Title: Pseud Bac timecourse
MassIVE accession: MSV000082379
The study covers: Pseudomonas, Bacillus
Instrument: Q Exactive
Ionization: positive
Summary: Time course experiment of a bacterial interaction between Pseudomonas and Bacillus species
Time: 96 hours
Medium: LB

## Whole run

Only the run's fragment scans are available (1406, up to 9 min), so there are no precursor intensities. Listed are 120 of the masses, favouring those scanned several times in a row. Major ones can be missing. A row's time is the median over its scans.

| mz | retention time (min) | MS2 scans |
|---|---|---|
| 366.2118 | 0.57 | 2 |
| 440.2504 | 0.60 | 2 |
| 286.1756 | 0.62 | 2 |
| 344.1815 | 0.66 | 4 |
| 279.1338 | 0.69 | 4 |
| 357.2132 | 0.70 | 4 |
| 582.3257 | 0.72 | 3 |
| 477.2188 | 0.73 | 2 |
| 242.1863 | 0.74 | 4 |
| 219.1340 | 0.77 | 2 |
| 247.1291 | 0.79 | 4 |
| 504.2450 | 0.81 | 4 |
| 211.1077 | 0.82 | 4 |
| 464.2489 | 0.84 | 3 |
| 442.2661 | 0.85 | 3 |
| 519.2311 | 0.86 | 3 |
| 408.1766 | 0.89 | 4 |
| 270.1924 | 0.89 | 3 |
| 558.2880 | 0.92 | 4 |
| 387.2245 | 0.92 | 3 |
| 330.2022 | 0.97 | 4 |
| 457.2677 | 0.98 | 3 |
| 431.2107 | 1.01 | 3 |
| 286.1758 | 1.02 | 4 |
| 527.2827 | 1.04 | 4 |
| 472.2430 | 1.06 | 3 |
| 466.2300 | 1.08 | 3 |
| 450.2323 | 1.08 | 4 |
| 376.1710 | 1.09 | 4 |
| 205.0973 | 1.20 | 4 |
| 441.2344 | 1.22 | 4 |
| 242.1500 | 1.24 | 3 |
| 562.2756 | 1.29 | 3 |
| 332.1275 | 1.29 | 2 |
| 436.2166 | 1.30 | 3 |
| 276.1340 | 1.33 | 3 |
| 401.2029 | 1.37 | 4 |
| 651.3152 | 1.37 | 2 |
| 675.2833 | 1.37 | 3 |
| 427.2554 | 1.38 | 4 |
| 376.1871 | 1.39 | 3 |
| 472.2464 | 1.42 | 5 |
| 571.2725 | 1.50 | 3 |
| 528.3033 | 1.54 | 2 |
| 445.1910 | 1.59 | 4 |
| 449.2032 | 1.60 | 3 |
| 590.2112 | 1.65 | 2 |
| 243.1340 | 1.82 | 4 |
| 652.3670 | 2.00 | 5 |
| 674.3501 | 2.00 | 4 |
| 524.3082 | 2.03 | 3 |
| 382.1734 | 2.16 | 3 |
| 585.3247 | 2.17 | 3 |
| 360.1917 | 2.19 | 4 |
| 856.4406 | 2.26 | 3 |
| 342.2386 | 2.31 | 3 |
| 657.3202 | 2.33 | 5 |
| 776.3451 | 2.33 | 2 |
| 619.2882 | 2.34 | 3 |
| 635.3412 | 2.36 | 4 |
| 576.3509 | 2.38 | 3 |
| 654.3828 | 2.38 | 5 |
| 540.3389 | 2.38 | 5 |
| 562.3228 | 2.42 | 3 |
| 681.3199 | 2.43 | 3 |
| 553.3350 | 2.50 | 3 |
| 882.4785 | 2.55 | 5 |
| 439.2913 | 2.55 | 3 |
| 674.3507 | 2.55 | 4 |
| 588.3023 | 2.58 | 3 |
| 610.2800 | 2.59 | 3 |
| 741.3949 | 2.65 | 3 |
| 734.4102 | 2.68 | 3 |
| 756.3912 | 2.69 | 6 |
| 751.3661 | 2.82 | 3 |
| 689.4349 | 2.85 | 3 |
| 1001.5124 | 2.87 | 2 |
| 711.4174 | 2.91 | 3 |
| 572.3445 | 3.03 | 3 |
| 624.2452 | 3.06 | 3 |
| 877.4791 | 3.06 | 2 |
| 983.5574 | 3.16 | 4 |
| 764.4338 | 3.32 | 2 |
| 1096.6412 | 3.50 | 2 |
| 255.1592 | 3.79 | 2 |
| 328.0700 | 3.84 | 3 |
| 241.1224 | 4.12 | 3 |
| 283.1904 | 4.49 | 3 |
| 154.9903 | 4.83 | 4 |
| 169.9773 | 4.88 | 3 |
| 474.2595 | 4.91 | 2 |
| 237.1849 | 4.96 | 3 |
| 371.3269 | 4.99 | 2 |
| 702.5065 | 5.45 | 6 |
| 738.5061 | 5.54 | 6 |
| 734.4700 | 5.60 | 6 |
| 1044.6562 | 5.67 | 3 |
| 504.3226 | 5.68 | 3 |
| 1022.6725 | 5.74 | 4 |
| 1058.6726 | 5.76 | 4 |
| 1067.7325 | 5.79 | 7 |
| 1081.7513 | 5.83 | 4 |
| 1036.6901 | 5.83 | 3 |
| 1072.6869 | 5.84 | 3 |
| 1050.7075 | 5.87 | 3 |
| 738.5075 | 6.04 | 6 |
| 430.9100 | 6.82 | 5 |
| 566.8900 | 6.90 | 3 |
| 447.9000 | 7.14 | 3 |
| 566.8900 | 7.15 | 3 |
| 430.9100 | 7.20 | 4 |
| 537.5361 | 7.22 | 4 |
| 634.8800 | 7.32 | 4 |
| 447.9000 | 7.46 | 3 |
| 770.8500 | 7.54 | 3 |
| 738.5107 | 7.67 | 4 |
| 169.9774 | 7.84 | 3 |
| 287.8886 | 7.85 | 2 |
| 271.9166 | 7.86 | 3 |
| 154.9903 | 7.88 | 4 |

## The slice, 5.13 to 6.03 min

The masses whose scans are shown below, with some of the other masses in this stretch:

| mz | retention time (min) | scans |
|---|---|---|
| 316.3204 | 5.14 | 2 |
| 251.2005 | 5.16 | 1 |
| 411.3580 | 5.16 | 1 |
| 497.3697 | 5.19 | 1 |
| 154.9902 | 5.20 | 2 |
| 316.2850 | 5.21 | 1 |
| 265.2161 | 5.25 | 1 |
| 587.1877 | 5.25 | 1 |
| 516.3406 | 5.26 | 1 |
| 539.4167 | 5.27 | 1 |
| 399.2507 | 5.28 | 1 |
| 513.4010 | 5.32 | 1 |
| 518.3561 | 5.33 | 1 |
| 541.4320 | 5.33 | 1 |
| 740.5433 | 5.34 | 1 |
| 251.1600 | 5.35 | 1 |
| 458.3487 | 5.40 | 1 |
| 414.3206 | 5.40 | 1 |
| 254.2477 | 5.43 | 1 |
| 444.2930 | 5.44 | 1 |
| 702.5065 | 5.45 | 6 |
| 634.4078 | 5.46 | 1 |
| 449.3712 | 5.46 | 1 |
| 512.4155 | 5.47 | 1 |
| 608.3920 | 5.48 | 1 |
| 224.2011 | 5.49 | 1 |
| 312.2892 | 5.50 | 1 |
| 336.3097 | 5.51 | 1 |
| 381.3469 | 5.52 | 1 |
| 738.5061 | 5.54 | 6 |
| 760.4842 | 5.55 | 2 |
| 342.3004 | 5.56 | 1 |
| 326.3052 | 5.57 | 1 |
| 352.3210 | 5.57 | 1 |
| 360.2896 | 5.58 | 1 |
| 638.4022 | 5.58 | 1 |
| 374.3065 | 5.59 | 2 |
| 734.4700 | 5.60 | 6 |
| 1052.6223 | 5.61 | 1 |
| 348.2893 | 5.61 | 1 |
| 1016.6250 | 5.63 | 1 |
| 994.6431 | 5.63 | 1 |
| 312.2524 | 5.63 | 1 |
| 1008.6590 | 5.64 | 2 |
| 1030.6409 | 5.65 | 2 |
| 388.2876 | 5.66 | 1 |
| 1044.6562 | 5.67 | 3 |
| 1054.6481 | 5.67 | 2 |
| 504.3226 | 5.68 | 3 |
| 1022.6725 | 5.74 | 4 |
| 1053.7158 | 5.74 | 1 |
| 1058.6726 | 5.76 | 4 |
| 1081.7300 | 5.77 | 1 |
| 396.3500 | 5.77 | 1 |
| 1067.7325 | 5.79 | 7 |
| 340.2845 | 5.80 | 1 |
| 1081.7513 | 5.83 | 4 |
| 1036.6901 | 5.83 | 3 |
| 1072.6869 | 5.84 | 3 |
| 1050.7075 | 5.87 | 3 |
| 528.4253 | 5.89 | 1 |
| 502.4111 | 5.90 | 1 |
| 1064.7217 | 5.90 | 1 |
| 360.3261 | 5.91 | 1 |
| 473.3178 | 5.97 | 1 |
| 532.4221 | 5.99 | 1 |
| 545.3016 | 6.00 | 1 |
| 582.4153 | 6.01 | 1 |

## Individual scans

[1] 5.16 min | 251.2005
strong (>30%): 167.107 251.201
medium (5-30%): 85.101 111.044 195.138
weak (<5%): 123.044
Fragments: 167.107 C10H15O2+, 111.044 C6H7O2+. Composition C16H27O2+; not identified further.

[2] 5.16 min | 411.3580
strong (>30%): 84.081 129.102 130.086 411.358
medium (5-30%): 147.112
Assigned product ions: 129.102 C6H13N2O+, 84.081 C5H10N+. Ion C24H47N2O3+, likely [M+H]+ of C24H46N2O3; structure open. Likely class: Carboxylic acids and derivatives.

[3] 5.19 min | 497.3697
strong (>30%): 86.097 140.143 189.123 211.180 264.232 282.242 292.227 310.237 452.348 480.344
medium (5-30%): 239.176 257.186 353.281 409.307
Assigned product ions: 452.348 C25H46N3O4+, 264.232 C17H30NO+, 86.097 C5H12N+. Composition C26H49N4O5+; not identified further.

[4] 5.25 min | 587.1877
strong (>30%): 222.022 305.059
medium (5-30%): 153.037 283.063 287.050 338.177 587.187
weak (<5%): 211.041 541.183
Peaks explained: 338.177 C18H28NO3S+, 222.022 C10H8NO3S+. Ion C29H35N2O7S2+, likely [M+H]+ of C29H34N2O7S2; structure open.

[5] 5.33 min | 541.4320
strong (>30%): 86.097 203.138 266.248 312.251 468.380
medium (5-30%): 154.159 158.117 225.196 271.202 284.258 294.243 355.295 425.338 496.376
Fragment formulas: 468.380 C26H50N3O4+, 266.248 C17H32NO+, 203.138 C9H19N2O3+, 86.097 C5H12N+. Ion C29H57N4O5+, likely [M+NH4]+ of C29H53N3O5; structure open.

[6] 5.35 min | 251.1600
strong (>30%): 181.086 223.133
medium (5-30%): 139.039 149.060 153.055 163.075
No confident formula. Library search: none.

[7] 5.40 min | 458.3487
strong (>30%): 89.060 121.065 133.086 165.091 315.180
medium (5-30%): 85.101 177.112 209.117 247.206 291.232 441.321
Assigned product ions: 315.180 C16H27O6+, 121.065 C8H9O+. Ion C25H48NO6+, likely [M+NH4]+ of C25H44O6; structure open. Likely class: Benzene and substituted derivatives.
Ranked candidates for C25H44O6 [M+NH4]+: CCCCCCC(C)(C)c1ccc(OCCOCCOCCOCCOCCO)cc1, p=28%; CCCCCCCCCc1ccc(OCCOCCOCCOCCOCCO)cc1, p=14%; not listed, p=58%

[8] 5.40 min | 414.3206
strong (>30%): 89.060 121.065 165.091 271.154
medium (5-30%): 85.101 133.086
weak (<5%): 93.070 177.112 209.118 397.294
Peaks explained: 271.154 C14H23O5+, 209.118 C12H17O3+, 165.091 C10H13O2+, 121.065 C8H9O+, 93.070 C7H9+, 85.101 C6H13+. Composition C23H44NO5+; not identified further.

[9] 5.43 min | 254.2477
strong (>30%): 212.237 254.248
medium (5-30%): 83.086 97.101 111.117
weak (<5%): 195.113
Assigned ions: 212.237 C14H30N+, 111.117 C8H15+, 97.101 C7H13+, 83.086 C6H11+. Composition C16H32NO+; not identified further.
Ranked candidates for C16H31NO [M+H]+: N-[(Z)-tetradec-9-enyl]acetamide, CCCCC=CCCCCCCCCNC(C)=O, p=15%; not listed, p=85%

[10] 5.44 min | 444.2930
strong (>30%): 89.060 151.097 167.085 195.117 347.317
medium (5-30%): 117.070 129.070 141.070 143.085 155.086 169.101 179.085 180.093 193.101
Low-mass fragments fit 169.101 C13H13+, 151.097 C6H15O4+, 141.070 C11H9+, 129.070 C10H9+, 89.060 C4H9O2+. Ranked ion formulas (unconfirmed): C21H43NNaO7+, score 0.52. The first would be C21H43NO7 as [M+Na]+. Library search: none.

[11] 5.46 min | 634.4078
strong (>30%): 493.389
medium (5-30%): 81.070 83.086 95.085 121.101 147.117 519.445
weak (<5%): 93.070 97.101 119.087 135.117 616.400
Assigned product ions: 493.389 C30H53O5+, 95.085 C7H11+. Composition C32H61NO9P+; not identified further. Likely class: Glycerophospholipids.

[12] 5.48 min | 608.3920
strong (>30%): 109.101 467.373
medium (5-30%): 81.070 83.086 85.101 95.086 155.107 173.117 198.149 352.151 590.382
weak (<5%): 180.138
Composition C30H59NO9P+; not identified further. Likely class: Glycerophospholipids.

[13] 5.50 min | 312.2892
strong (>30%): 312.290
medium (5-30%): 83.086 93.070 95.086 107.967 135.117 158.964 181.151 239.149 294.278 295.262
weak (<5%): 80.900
Mass differences fit NH3 to 295.262, H2O to 294.278. Assigned product ions: 295.262 C19H35O2+, 294.278 C19H36NO+, 95.086 C7H11+, 83.086 C6H11+. A weak lead: NAE 17:1, C19H37NO2, [M+H]+.

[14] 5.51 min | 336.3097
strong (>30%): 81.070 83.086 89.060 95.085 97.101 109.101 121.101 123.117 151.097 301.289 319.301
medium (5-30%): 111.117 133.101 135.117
Fragments: 109.101 C8H13+, 95.085 C7H11+, 83.086 C6H11+, 81.070 C6H9+. Composition C18H42NO4+; not identified further.

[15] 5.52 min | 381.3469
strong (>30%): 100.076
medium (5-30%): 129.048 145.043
Tentative composition C23H45N2O2+.

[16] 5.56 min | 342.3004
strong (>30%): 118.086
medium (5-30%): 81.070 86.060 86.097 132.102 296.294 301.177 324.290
Ion C20H40NO3+, likely [M+H]+ of C20H39NO3; structure open. Likely class: Carboxylic acids and derivatives. A better scan would help confirm this.

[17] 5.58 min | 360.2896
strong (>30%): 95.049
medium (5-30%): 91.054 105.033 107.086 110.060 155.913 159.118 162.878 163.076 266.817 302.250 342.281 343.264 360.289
Peaks explained: 163.076 C10H11O2+, 95.049 C6H7O+. Composition C23H38NO2+; not identified further.

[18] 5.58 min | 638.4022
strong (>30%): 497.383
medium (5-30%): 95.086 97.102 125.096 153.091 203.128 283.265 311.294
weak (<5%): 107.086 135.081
Fragments: 497.383 C29H53O6+, 125.096 C8H13O+. Composition C31H61NO10P+; not identified further. Likely class: Glycerophospholipids.

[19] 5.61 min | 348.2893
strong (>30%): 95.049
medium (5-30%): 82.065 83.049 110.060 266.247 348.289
Assigned product ions: 266.247 C17H32NO+, 110.060 C6H8NO+, 95.049 C6H7O+, 83.049 C5H7O+, 82.065 C5H8N+. Composition C22H38NO2+; not identified further.

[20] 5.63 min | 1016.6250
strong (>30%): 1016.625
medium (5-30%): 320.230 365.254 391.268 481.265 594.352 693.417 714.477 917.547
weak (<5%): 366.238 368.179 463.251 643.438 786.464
Ion C50H87N7NaO13+, likely [M+Na]+ of C50H87N7O13; structure open. Likely class: Peptidomimetics.
Ranked candidates for C50H87N7O13 [M+Na]+: CC(C)CCCCCCCC1CC(=O)NC(CCC(=O)O)C(=O)NC(CC(C)C)C(=O)NC(CC(C)C)C(=O)NC(C(C)C)C(=O)NC(CC(=O)O)C(=O)NC(CC(C)C)C(=O)NC(C(C)C)C(=O)O1, p=43%; CCC(C)CCCCCCC1CC(=O)NC(CCC(=O)O)C(=O)NC(CC(C)C)C(=O)NC(CC(C)C)C(=O)NC(C(C)C)C(=O)NC(CC(=O)O)C(=O)NC(CC(C)C)C(=O)NC(C(C)C)C(=O)O1, p=6%; not listed, p=51%

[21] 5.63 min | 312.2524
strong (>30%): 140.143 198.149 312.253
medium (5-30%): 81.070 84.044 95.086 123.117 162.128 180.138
Assigned product ions: 198.149 C11H20NO2+, 140.143 C9H18N+, 81.070 C6H9+. Tentative composition C18H34NO3+.

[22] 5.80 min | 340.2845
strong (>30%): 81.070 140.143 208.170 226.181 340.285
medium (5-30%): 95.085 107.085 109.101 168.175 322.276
Peaks explained: 226.181 C13H24NO2+, 208.170 C13H22NO+, 140.143 C9H18N+, 81.070 C6H9+. Composition C20H38NO3+; not identified further.

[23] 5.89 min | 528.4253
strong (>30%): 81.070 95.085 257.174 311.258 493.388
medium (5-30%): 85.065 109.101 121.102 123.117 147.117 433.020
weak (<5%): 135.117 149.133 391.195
Assigned ions: 493.388 C30H53O5+, 311.258 C19H35O3+, 257.174 C14H25O4+, 81.070 C6H9+. Composition C30H58NO6+; not identified further. Likely class: Glycerolipids.

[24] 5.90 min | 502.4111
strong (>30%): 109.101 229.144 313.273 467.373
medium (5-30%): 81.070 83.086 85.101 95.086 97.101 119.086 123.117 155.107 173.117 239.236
Assigned ions: 467.373 C28H51O5+, 313.273 C19H37O3+, 229.144 C12H21O4+, 109.101 C8H13+. Tentative composition C28H56NO6+.

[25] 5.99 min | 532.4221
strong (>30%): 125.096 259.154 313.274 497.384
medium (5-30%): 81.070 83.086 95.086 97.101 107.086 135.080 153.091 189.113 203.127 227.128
Peaks explained: 497.384 C29H53O6+, 313.274 C19H37O3+, 259.154 C13H23O5+. Ion C29H58NO7+, likely [M+NH4]+ of C29H54O7; structure open. Likely class: Glycerolipids.
Ranked candidates for C29H54O7 [M+NH4]+: CCCCCCCCCCCCCCCC(=O)OCC(CO)OC(=O)CCCCCCCC(=O)OC (in silico), p=5%; CCCCCCCCCCCCCCCC(=O)OC(CO)COC(=O)CCCCCCCC(=O)OC (in silico), p=5%; not listed, p=90%

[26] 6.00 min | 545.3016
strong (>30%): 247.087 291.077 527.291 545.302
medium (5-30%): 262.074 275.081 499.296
Mass differences fit H2O to 527.291. Assigned product ions: 527.291 C33H39N2O4+, 291.077 C17H11N2O3+, 275.081 C17H11N2O2+, 247.087 C16H11N2O+. Tentative composition C33H41N2O5+.

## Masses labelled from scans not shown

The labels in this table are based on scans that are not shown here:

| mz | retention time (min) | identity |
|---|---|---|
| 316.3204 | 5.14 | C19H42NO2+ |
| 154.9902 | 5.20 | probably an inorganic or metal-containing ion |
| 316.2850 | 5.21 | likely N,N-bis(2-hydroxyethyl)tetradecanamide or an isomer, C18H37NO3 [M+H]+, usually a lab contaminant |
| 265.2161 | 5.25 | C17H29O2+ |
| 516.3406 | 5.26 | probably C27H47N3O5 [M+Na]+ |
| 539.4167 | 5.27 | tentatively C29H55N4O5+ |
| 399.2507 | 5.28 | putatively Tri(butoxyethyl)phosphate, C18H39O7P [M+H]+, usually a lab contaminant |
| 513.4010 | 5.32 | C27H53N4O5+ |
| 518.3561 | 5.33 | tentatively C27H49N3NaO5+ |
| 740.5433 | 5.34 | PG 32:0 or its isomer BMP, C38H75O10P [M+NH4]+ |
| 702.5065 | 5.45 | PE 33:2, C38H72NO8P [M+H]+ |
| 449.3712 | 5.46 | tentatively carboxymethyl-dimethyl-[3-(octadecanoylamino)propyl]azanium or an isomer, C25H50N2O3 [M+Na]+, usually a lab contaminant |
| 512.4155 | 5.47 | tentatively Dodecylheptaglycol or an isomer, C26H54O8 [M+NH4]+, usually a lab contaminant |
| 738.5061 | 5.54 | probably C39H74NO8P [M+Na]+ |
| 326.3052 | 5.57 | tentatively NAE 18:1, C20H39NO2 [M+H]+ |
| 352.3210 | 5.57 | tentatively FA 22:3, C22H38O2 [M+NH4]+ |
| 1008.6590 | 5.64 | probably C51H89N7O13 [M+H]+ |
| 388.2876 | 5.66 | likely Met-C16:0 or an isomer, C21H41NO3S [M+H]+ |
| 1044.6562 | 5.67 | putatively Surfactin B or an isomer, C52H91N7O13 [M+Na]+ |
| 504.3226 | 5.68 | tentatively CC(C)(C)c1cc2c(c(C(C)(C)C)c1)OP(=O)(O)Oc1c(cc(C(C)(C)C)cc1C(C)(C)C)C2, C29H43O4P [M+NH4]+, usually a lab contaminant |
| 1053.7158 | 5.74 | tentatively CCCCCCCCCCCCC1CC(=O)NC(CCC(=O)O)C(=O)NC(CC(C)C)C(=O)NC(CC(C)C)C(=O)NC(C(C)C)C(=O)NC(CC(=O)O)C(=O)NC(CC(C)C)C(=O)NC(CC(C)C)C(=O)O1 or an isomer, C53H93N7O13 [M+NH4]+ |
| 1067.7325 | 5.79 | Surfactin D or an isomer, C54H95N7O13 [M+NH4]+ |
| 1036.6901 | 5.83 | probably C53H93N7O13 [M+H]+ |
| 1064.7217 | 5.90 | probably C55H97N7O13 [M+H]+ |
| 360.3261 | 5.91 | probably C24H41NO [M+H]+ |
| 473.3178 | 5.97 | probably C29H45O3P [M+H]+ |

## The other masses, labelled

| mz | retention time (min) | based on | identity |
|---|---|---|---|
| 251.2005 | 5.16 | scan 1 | C16H27O2+ |
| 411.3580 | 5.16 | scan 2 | probably C24H46N2O3 [M+H]+ |
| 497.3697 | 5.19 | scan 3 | C26H49N4O5+ |
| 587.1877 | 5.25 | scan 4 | probably C29H34N2O7S2 [M+H]+ |
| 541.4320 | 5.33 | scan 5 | probably C29H53N3O5 [M+NH4]+ |
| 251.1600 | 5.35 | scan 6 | unknown |
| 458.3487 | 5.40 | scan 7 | probably C25H44O6 [M+NH4]+ |
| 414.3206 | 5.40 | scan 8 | C23H44NO5+ |
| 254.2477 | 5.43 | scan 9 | C16H32NO+ |
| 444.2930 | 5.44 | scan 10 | unknown |
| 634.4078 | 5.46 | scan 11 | C32H61NO9P+ |
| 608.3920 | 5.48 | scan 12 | C30H59NO9P+ |
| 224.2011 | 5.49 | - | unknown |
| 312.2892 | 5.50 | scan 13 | tentatively NAE 17:1, C19H37NO2 [M+H]+ |
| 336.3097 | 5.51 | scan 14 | C18H42NO4+ |
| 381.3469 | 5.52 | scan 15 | tentatively C23H45N2O2+ |
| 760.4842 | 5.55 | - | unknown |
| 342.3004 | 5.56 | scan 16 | probably C20H39NO3 [M+H]+ |
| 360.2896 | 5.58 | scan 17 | C23H38NO2+ |
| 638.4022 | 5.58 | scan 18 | C31H61NO10P+ |
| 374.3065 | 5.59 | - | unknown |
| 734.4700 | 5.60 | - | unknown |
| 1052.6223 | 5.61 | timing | probably [M+2Na-H]+ of the molecule that gives 1008.6590 (C51H89N7O13) |
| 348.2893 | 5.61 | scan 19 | C22H38NO2+ |
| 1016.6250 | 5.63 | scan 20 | probably C50H87N7O13 [M+Na]+ |
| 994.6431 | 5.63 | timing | probably [M+H]+ of the molecule that gives 1016.6250 (C50H87N7O13) |
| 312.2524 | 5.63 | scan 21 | tentatively C18H34NO3+ |
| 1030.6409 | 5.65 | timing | probably [M+Na]+ of the molecule that gives 1008.6590 (C51H89N7O13) |
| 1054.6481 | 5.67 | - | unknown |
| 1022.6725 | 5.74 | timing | probably [M+H]+ of the molecule that gives 1044.6562 (putatively Surfactin B or an isomer) |
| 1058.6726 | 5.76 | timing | probably [M+Na]+ of the molecule that gives 1053.7158 (C53H93N7O13) |
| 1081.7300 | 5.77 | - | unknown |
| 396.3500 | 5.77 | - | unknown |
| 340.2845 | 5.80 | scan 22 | C20H38NO3+ |
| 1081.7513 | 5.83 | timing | probably [M+NH4]+ of the molecule that gives 1064.7217 (C55H97N7O13) |
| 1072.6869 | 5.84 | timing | probably [M+Na]+ of the molecule that gives 1067.7325 (Surfactin D or an isomer) |
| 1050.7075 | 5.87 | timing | probably [M+H]+ of the molecule that gives 1067.7325 (Surfactin D or an isomer) |
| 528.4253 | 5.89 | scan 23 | C30H58NO6+ |
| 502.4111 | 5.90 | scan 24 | tentatively C28H56NO6+ |
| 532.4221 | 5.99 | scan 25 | probably C29H54O7 [M+NH4]+ |
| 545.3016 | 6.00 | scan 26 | tentatively C33H41N2O5+ |
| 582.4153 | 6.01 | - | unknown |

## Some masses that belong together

- At 5.63 min, 2 masses probably come from one molecule, C50H87N7O13: 1016.6250 [M+Na]+ and 994.6431 [M+H]+.
- At 5.64 min, 3 masses probably come from one molecule, C51H89N7O13: 1008.6590 [M+H]+, 1030.6409 [M+Na]+ and 1052.6223 [M+2Na-H]+.
- At 5.67 min, 2 masses probably come from one molecule, putatively Surfactin B or an isomer (C52H91N7O13): 1044.6562 [M+Na]+ and 1022.6725 [M+H]+.
- At 5.74 min, 2 masses probably come from one molecule, tentatively CCCCCCCCCCCCC1CC(=O)NC(CCC(=O)O)C(=O)NC(CC(C)C)C(=O)NC(CC(C)C)C(=O)NC(C(C)C)C(=O)NC(CC(=O)O)C(=O)NC(CC(C)C)C(=O)NC(CC(C)C)C(=O)O1 or an isomer (C53H93N7O13): 1053.7158 [M+NH4]+ and 1058.6726 [M+Na]+.
- At 5.79 min, 3 masses probably come from one molecule, Surfactin D or an isomer (C54H95N7O13): 1067.7325 [M+NH4]+, 1050.7075 [M+H]+ and 1072.6869 [M+Na]+.
- At 5.90 min, 2 masses probably come from one molecule, C55H97N7O13: 1064.7217 [M+H]+ and 1081.7513 [M+NH4]+.